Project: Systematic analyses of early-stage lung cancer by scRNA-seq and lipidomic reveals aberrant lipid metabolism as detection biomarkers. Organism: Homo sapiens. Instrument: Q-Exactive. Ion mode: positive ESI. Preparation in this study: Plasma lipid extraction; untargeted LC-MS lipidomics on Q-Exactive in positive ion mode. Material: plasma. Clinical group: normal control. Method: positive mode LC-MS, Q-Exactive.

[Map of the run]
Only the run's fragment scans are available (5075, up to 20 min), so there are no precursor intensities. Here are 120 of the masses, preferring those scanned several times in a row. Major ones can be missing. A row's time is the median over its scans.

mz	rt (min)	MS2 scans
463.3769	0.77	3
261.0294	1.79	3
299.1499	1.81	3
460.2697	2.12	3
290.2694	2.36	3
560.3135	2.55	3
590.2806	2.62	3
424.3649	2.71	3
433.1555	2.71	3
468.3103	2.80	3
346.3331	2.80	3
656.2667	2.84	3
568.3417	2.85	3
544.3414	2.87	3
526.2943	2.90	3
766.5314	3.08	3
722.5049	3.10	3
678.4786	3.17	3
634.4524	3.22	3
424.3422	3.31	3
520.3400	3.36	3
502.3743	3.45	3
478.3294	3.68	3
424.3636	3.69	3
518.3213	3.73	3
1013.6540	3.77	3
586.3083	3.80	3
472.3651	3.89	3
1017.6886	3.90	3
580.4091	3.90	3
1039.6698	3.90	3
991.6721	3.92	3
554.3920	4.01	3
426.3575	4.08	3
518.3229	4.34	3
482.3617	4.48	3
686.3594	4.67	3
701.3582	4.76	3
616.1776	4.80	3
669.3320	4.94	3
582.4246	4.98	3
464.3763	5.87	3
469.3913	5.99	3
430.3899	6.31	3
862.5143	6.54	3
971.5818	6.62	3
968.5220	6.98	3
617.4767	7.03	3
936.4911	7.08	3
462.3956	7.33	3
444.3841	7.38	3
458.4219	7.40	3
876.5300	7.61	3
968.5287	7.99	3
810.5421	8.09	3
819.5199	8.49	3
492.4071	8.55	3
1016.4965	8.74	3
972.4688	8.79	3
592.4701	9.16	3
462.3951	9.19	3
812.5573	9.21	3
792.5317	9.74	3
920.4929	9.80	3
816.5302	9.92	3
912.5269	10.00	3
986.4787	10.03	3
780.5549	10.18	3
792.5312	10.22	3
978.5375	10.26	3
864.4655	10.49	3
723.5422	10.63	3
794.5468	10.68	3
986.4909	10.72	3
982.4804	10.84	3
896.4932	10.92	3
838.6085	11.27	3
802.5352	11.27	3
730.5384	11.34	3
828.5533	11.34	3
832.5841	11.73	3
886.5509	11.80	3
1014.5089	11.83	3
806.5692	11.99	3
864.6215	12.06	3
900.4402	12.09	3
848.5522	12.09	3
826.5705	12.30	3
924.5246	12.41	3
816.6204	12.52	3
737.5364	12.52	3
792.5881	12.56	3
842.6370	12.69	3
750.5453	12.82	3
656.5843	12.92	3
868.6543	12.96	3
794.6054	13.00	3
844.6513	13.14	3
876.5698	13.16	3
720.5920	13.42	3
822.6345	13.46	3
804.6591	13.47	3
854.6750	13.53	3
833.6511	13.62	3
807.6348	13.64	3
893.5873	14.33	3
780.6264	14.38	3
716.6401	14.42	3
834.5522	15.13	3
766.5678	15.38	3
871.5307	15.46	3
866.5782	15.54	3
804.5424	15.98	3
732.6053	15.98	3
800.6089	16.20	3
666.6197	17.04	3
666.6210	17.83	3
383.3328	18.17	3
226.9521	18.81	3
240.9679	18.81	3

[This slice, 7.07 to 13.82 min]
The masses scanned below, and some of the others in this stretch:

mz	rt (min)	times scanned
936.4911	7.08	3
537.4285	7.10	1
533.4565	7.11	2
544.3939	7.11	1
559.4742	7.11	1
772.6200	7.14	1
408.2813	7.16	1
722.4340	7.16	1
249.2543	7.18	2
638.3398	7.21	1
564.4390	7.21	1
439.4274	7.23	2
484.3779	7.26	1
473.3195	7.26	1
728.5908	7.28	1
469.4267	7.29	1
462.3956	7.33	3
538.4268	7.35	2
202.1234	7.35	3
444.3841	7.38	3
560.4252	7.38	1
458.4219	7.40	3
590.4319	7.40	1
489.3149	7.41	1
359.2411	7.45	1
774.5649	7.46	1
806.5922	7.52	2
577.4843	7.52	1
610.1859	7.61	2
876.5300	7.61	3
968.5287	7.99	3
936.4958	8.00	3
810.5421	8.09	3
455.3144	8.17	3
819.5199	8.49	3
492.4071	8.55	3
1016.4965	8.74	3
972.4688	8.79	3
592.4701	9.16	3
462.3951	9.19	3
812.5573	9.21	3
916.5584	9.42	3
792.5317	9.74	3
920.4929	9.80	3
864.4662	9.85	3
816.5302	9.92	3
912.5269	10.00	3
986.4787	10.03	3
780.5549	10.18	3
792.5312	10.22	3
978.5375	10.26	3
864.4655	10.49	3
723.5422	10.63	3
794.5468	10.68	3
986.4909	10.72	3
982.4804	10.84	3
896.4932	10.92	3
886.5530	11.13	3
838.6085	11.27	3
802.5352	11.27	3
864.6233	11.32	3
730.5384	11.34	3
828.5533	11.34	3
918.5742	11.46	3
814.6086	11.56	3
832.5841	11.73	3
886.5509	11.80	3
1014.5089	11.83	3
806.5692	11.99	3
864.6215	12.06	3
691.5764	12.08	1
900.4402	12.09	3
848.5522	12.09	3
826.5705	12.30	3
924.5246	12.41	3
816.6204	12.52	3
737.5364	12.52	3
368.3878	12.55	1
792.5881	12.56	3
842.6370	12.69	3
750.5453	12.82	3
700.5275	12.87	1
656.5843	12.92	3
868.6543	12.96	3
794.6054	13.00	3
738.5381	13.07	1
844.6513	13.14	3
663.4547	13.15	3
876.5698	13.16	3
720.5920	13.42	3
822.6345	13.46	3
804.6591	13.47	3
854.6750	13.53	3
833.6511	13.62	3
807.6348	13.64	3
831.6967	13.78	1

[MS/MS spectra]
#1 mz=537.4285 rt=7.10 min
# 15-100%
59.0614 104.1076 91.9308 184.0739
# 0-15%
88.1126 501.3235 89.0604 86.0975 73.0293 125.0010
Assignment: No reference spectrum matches. Tentative formulas, best first: C31H57N2O5+, score 0.12. By mass alone: 104.1076 C5H14NO+, 89.0604 C4H9O2+, 88.1126 C5H14N+, 86.0975 C5H12N+, 59.0614 C2H7N2+. Commonly read as 104.1076 (choline), though other structures fit.

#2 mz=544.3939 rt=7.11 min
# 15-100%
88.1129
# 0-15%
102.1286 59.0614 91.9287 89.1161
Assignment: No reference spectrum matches. Formula: undetermined. By mass alone: 102.1286 C6H16N+, 88.1129 C5H14N+, 59.0614 C2H7N2+.

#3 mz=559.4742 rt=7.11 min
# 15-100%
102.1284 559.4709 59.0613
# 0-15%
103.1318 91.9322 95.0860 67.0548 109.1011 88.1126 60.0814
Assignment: Ion formula probably C36H63O4+. This ion alone may not settle the call. Much of the strong signal is not assigned to this ion.

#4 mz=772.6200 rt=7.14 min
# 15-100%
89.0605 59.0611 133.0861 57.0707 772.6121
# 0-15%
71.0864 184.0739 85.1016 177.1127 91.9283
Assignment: Tentatively CCCCCCCCCCCCCCCCCCOCCOCCOCCOCCOCCOCCOCCOCCOCCOCCOCCO or a related isomer (C40H82O12, [M+NH4]+).
Peaks: 772.6121 = C40H86NO12+ (precursor); 177.1127 = C8H17O4+; 133.0861 = C6H13O3+; 89.0605 = C4H9O2+; 85.1016 = C6H13+; 71.0864 = C5H11+; 57.0707 = C4H9+

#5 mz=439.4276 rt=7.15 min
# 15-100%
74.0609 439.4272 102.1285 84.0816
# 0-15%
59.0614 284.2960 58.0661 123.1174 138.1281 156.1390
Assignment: Tentatively CCCCCCCCCCCCCCCCCC(=O)NC1CC(C)(C)N(O)C(C)(C)C1 or a related isomer (C27H54N2O2, [M+H]+).
Peaks: 439.4272 = C27H55N2O2+ (precursor); 284.2960 = C18H38NO+ (C9H17NO lost); 156.1390 = C9H18NO+; 138.1281 = C9H16N+; 123.1174 = C9H15+; 102.1285 = C6H16N+; 84.0816 = C5H10N+; 74.0609 = C3H8NO+; 59.0614 = C2H7N2+; 58.0661 = C3H8N+

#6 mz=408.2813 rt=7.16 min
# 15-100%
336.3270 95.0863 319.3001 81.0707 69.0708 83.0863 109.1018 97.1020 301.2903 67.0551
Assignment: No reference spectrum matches. Formula: undetermined. By mass alone: 109.1018 C8H13+, 97.1020 C7H13+, 95.0863 C7H11+, 83.0863 C6H11+, 81.0707 C6H9+, 69.0708 C5H9+, 67.0551 C5H7+.

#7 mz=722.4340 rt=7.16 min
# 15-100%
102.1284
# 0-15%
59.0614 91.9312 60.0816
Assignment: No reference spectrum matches. Formula: undetermined. By mass alone: 102.1284 C6H16N+, 59.0614 C2H7N2+.

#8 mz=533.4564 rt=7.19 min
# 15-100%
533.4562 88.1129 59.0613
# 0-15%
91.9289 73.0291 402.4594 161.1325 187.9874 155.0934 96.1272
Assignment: The ion is C32H62NaO4+. This ion alone may not settle the call. Much of the strong signal is not assigned to this ion.

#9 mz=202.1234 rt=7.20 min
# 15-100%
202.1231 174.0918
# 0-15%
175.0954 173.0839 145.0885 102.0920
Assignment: [M+H]+ of C13H15NO; best candidate, uncertain: 6-ethoxy-2,4-dimethylquinoline, CCOc1ccc2nc(C)cc(C)c2c1.
Chance of each structure for C13H15NO [M+H]+: 6-ethoxy-2,4-dimethylquinoline, CCOc1ccc2nc(C)cc(C)c2c1: 67%; not listed: 33%
Peaks: 202.1231 = C13H16NO+ (precursor); 174.0918 = C11H12NO+ (C2H4 lost)

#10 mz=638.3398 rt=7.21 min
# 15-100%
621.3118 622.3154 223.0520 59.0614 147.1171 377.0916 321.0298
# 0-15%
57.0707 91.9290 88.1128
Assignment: Ion C33H54NO7P2+, likely [M+NH4]+ of C33H50O7P2; structure open. A better scan would help confirm this.
Chance of each structure for C33H50O7P2 [M+NH4]+: CC(C)(C)c1ccc(OP2OCC3(CO2)COP(=O)(Oc2ccc(C(C)(C)C)cc2C(C)(C)C)OC3)c(C(C)(C)C)c1: 36%; CC(C)(C)c1ccc(OP2(=O)OCC3(CO2)COP(=O)(c2ccc(C(C)(C)C)cc2C(C)(C)C)OC3)c(C(C)(C)C)c1 (in silico): 3%; not listed: 61%
Peaks: 621.3118 = C33H51O7P2+ (NH3 lost); 377.0916 = C15H23O7P2+; 321.0298 = C11H15O7P2+; 147.1171 = C11H15+; 57.0707 = C4H9+

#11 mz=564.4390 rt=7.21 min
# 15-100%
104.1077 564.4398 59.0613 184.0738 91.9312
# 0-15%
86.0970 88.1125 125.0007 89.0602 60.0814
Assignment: Ion C30H63NO6P+, likely [M+H]+ of C30H62NO6P; structure open.
Peaks: 564.4398 = C30H63NO6P+ (precursor); 184.0738 = C5H15NO4P+; 125.0007 = C2H6O4P+; 104.1077 = C5H14NO+; 88.1125 = C5H14N+; 86.0970 = C5H12N+; 60.0814 = C3H10N+

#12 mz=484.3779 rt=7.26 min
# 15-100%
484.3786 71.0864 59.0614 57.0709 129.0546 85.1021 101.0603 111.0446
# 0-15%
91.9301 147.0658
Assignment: Ion formula probably C29H51NNaO3+. This ion alone may not settle the call.
Peaks: 484.3786 = C29H51NNaO3+ (precursor); 129.0546 = C6H9O3+; 111.0446 = C6H7O2+; 101.0603 = C5H9O2+; 85.1021 = C6H13+; 71.0864 = C5H11+; 57.0709 = C4H9+

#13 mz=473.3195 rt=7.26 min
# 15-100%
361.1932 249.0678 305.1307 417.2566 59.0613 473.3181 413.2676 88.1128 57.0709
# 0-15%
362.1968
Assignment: Ion C29H46O3P+, likely [M+H]+ of C29H45O3P; structure open.
Chance of each structure for C29H45O3P [M+H]+: CC(C)(C)c1ccc(OP(C)(=O)Oc2ccc(C(C)(C)C)cc2C(C)(C)C)c(C(C)(C)C)c1: 25%; bis(2,4-ditert-butylphenyl) methyl phosphite, COP(Oc1ccc(C(C)(C)C)cc1C(C)(C)C)Oc1ccc(C(C)(C)C)cc1C(C)(C)C: 14%; Cc1cc(C(C)(C)C)c(OP(O)Oc2ccc(C(C)(C)C)cc2C(C)(C)C)c(C(C)(C)C)c1: 11%; not listed: 50%
Peaks: 473.3181 = C29H46O3P+ (precursor); 417.2566 = C25H38O3P+ (C4H8 lost); 361.1932 = C21H30O3P+ (C8H16 lost); 305.1307 = C17H22O3P+ (C12H24 lost); 249.0678 = C13H14O3P+; 57.0709 = C4H9+

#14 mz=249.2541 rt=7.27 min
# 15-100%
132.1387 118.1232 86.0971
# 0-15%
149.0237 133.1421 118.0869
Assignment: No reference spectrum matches. Formula: undetermined. By mass alone: 132.1387 C7H18NO+, 118.1232 C6H16NO+.

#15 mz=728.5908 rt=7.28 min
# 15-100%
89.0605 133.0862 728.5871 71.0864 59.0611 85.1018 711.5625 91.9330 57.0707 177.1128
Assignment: Tentatively CCCCCCCCCCCCCCCCCCOCCOCCOCCOCCOCCOCCOCCOCCOCCOCCO or a related isomer (C38H78O11, [M+NH4]+). Class: Organooxygen compounds.
Peaks: 728.5871 = C38H82NO11+ (precursor); 711.5625 = C38H79O11+ (NH3 lost); 85.1018 = C6H13+; 71.0864 = C5H11+; 57.0707 = C4H9+

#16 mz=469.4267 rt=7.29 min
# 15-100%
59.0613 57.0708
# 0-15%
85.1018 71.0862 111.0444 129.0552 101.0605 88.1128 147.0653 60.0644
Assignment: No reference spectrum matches. Formula: undetermined. By mass alone: 85.1018 C6H13+, 71.0862 C5H11+, 59.0613 C2H7N2+, 57.0708 C4H9+.

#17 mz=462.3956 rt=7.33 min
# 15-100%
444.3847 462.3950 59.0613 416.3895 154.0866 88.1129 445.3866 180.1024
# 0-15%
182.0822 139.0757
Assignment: The ion is C29H52NO3+. A better scan would help confirm this.
Peaks: 462.3950 = C29H52NO3+ (precursor); 444.3847 = C29H50NO2+ (H2O lost); 416.3895 = C28H50NO+ (CH2O2 lost); 182.0822 = C9H12NO3+; 180.1024 = C10H14NO2+; 154.0866 = C8H12NO2+; 139.0757 = C8H11O2+; 88.1129 = C5H14N+

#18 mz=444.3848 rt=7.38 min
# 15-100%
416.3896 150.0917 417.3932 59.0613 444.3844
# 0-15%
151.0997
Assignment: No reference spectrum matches. Tentative formulas, best first: C29H50NO2+, score 0.77. If right, neutral C29H49NO2, [M+H]+. Assuming C29H50NO2+: assigned ions: 416.3896 C28H50NO+, 150.0917 C9H12NO+. Losses from the precursor: CO to 416.3896.

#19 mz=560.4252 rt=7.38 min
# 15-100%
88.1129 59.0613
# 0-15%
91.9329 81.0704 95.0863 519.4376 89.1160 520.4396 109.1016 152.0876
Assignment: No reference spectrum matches. Tentative formulas, best first: C31H52F2N7+, score 0.50; C28H53F3N7O+, score 0.50. By mass alone: 88.1129 C5H14N+, 59.0613 C2H7N2+.

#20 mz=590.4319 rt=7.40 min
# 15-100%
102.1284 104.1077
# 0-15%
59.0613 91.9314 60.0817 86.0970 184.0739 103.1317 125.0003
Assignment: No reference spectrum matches. Formula: undetermined. By mass alone: 104.1077 C5H14NO+, 102.1284 C6H16N+, 60.0817 C3H10N+, 59.0613 C2H7N2+. Commonly read as 104.1077 (choline), though other structures fit.

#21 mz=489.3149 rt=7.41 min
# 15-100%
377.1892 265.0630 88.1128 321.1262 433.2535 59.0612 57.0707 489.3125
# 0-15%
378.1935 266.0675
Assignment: Ion C29H46O4P+, likely [M+H]+ of C29H45O4P; structure open. A better scan would help confirm this.
Peaks: 489.3125 = C29H46O4P+ (precursor); 433.2535 = C25H38O4P+ (C4H8 lost); 377.1892 = C21H30O4P+ (C8H16 lost); 321.1262 = C17H22O4P+ (C12H24 lost); 265.0630 = C13H14O4P+; 57.0707 = C4H9+

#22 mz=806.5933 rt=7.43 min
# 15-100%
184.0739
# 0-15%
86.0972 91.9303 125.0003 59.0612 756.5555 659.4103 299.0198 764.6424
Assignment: Tentatively the lipid PC 35:1;O2 (C43H84NO10P, [M+H]+).
Peaks: 184.0739 = C5H15NO4P+; 125.0003 = C2H6O4P+; 86.0972 = C5H12N+

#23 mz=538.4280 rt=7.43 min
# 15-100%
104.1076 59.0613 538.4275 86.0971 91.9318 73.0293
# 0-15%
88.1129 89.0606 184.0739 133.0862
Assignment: Tentatively the lipid LPC O-20:0 (C28H60NO6P, [M+H]+).
Peaks: 538.4275 = C28H61NO6P+ (precursor); 184.0739 = C5H15NO4P+; 104.1076 = C5H14NO+; 88.1129 = C5H14N+; 86.0971 = C5H12N+; 73.0293 = C3H5O2+

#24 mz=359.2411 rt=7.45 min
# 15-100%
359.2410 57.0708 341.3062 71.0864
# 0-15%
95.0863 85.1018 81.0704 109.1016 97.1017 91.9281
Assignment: Ion C17H36NaO6+, likely [M+Na]+ of C17H36O6; structure open. This ion alone may not settle the call.
Peaks: 359.2410 = C17H36NaO6+ (precursor); 109.1016 = C8H13+; 97.1017 = C7H13+; 95.0863 = C7H11+; 85.1018 = C6H13+; 81.0704 = C6H9+; 71.0864 = C5H11+; 57.0708 = C4H9+

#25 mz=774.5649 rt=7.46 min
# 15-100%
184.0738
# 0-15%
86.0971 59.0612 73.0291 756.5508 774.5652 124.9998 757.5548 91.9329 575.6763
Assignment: Probably PC 34:2;O, C42H80NO9P, as [M+H]+.
Peaks: 774.5652 = C42H81NO9P+ (precursor); 184.0738 = C5H15NO4P+; 124.9998 = C2H6O4P+; 86.0971 = C5H12N+; 73.0291 = C3H5O2+

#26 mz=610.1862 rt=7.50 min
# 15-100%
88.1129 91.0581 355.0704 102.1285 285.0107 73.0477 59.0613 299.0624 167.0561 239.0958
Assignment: Reads as siloxane background ion. A better scan would help confirm this.

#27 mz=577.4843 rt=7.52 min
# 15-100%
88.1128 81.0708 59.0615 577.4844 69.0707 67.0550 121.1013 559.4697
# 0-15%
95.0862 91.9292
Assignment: Ion formula probably C36H65O5+. This ion alone may not settle the call.

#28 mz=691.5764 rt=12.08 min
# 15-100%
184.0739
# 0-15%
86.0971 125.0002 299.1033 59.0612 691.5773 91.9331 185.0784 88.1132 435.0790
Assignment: SM 33:0;O2, C38H79N2O6P, [M+H]+; sphingomyelin by its class-specific fragments. Sum composition; the individual chains are not resolved.
Peaks: 691.5773 = C38H80N2O6P+ (precursor); 184.0739 = C5H15NO4P+; 86.0971 = C5H12N+

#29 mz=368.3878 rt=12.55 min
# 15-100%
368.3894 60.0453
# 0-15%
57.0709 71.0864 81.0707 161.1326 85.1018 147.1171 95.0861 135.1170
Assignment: Ion C24H50NO+, likely [M+H]+ of C24H49NO; structure open.
Chance of each structure for C24H49NO [M+H]+: N-docosylacetamide, CCCCCCCCCCCCCCCCCCCCCCNC(C)=O: 29%; not listed: 71%
Peaks: 368.3894 = C24H50NO+ (precursor); 135.1170 = C10H15+; 95.0861 = C7H11+; 85.1018 = C6H13+; 81.0707 = C6H9+; 71.0864 = C5H11+; 60.0453 = C2H6NO+; 57.0709 = C4H9+

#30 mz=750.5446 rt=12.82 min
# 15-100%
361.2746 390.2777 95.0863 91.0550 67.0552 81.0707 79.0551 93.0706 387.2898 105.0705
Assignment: Lipid PE O-38:6 (C43H76NO7P, [M+H]+); chains and positions are not fixed.
Peaks: 390.2777 = C20H41NO4P+; 387.2898 = C25H39O3+; 361.2746 = C23H37O3+; 105.0705 = C8H9+; 95.0863 = C7H11+; 93.0706 = C7H9+; 91.0550 = C7H7+; 81.0707 = C6H9+; 79.0551 = C6H7+; 67.0552 = C5H7+

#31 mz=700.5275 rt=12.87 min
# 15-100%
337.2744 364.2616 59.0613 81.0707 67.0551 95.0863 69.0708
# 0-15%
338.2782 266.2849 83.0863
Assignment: Lipid PE O-34:3 (C39H74NO7P, [M+H]+); chains and positions are not fixed.
Peaks: 364.2616 = C18H39NO4P+; 337.2744 = C21H37O3+; 266.2849 = C18H36N+; 95.0863 = C7H11+; 83.0863 = C6H11+; 81.0707 = C6H9+; 69.0708 = C5H9+; 67.0551 = C5H7+

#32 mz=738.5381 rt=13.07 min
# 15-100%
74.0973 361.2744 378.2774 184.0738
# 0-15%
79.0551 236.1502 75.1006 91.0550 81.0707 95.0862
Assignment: The ion is C42H77NO7P+.
Peaks: 378.2774 = C19H41NO4P+; 361.2744 = C23H37O3+; 184.0738 = C5H15NO4P+; 95.0862 = C7H11+; 91.0550 = C7H7+; 81.0707 = C6H9+; 79.0551 = C6H7+; 74.0973 = C4H12N+

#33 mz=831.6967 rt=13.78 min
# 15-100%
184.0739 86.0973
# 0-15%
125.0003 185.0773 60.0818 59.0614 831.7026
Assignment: The ion is C47H96N2O7P+. This ion alone may not settle the call.
Peaks: 831.7026 = C47H96N2O7P+ (precursor); 184.0739 = C5H15NO4P+; 125.0003 = C2H6O4P+; 86.0973 = C5H12N+

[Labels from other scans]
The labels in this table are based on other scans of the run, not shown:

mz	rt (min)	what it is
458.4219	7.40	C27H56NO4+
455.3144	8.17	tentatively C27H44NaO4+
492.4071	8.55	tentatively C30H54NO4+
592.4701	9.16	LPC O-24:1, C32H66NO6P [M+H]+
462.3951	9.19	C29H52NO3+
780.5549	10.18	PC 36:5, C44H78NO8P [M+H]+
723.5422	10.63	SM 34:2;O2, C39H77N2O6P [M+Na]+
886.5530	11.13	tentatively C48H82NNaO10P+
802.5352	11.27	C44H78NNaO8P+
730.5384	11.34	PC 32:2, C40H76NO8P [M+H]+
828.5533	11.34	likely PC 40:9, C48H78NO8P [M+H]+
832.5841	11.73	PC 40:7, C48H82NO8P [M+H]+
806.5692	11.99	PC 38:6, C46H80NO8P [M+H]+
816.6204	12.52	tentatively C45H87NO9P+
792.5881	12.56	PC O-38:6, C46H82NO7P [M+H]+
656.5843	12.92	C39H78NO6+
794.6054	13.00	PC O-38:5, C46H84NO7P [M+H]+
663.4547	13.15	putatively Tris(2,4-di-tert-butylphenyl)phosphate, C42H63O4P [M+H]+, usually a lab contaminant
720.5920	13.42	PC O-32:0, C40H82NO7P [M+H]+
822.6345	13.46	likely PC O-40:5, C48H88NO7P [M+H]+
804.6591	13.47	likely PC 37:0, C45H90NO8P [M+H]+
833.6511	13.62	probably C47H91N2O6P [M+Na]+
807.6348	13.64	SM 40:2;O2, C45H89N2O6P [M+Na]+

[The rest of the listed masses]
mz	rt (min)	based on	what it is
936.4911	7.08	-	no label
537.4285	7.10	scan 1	no label
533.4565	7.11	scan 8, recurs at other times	probably C32H62NaO4+ (the spectrum may be mixed) (perhaps background, or a peak's tail)
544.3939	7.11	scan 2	no label
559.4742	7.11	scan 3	tentatively C36H63O4+ (the spectrum may be mixed)
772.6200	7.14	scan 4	tentatively CCCCCCCCCCCCCCCCCCOCCOCCOCCOCCOCCOCCOCCOCCOCCOCCOCCO or an isomer, C40H82O12 [M+NH4]+, usually a lab contaminant
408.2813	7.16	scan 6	no label
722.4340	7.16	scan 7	no label
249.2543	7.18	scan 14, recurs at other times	no label (perhaps background, or a peak's tail)
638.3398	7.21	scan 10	probably C33H50O7P2 [M+NH4]+
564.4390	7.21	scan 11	probably C30H62NO6P [M+H]+
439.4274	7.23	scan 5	tentatively CCCCCCCCCCCCCCCCCC(=O)NC1CC(C)(C)N(O)C(C)(C)C1 or an isomer, C27H54N2O2 [M+H]+, usually a lab contaminant
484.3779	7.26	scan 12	tentatively C29H51NNaO3+
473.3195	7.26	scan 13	probably C29H45O3P [M+H]+
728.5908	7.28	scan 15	tentatively CCCCCCCCCCCCCCCCCCOCCOCCOCCOCCOCCOCCOCCOCCOCCOCCO or an isomer, C38H78O11 [M+NH4]+, usually a lab contaminant
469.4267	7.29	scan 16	no label
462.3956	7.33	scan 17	probably C29H52NO3+
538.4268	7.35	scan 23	tentatively LPC O-20:0, C28H60NO6P [M+H]+
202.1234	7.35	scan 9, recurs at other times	tentatively 6-ethoxy-2,4-dimethylquinoline, C13H15NO [M+H]+ (perhaps background, or a peak's tail)
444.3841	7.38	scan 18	no label
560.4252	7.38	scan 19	no label
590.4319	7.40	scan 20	no label
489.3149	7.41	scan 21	probably C29H45O4P [M+H]+
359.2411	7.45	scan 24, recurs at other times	probably C17H36O6 [M+Na]+ (perhaps background, or a peak's tail)
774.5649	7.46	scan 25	likely PC 34:2;O, C42H80NO9P [M+H]+
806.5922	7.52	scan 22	tentatively PC 35:1;O2, C43H84NO10P [M+H]+
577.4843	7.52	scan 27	tentatively C36H65O5+
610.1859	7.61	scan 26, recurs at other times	probably a siloxane background ion (perhaps background, or a peak's tail)
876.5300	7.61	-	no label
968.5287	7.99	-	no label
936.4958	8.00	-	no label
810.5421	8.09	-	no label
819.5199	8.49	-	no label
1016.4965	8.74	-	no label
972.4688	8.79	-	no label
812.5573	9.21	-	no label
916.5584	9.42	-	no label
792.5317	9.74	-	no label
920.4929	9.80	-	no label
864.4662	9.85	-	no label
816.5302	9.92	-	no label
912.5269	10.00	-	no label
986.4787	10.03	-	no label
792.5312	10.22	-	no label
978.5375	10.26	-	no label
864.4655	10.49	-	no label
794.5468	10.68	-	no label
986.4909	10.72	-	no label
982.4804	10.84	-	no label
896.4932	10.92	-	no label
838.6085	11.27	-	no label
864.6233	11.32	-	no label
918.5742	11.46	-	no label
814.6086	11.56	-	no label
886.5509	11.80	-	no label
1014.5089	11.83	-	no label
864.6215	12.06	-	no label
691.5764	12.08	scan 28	SM 33:0;O2, C38H79N2O6P [M+H]+
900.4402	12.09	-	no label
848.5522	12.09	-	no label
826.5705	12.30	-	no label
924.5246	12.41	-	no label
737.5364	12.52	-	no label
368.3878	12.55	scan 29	probably C24H49NO [M+H]+
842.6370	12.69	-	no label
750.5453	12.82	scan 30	PE O-38:6, C43H76NO7P [M+H]+
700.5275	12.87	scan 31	PE O-34:3, C39H74NO7P [M+H]+
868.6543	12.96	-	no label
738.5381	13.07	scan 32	C42H77NO7P+
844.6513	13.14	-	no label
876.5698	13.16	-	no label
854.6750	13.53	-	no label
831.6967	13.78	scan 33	probably C47H96N2O7P+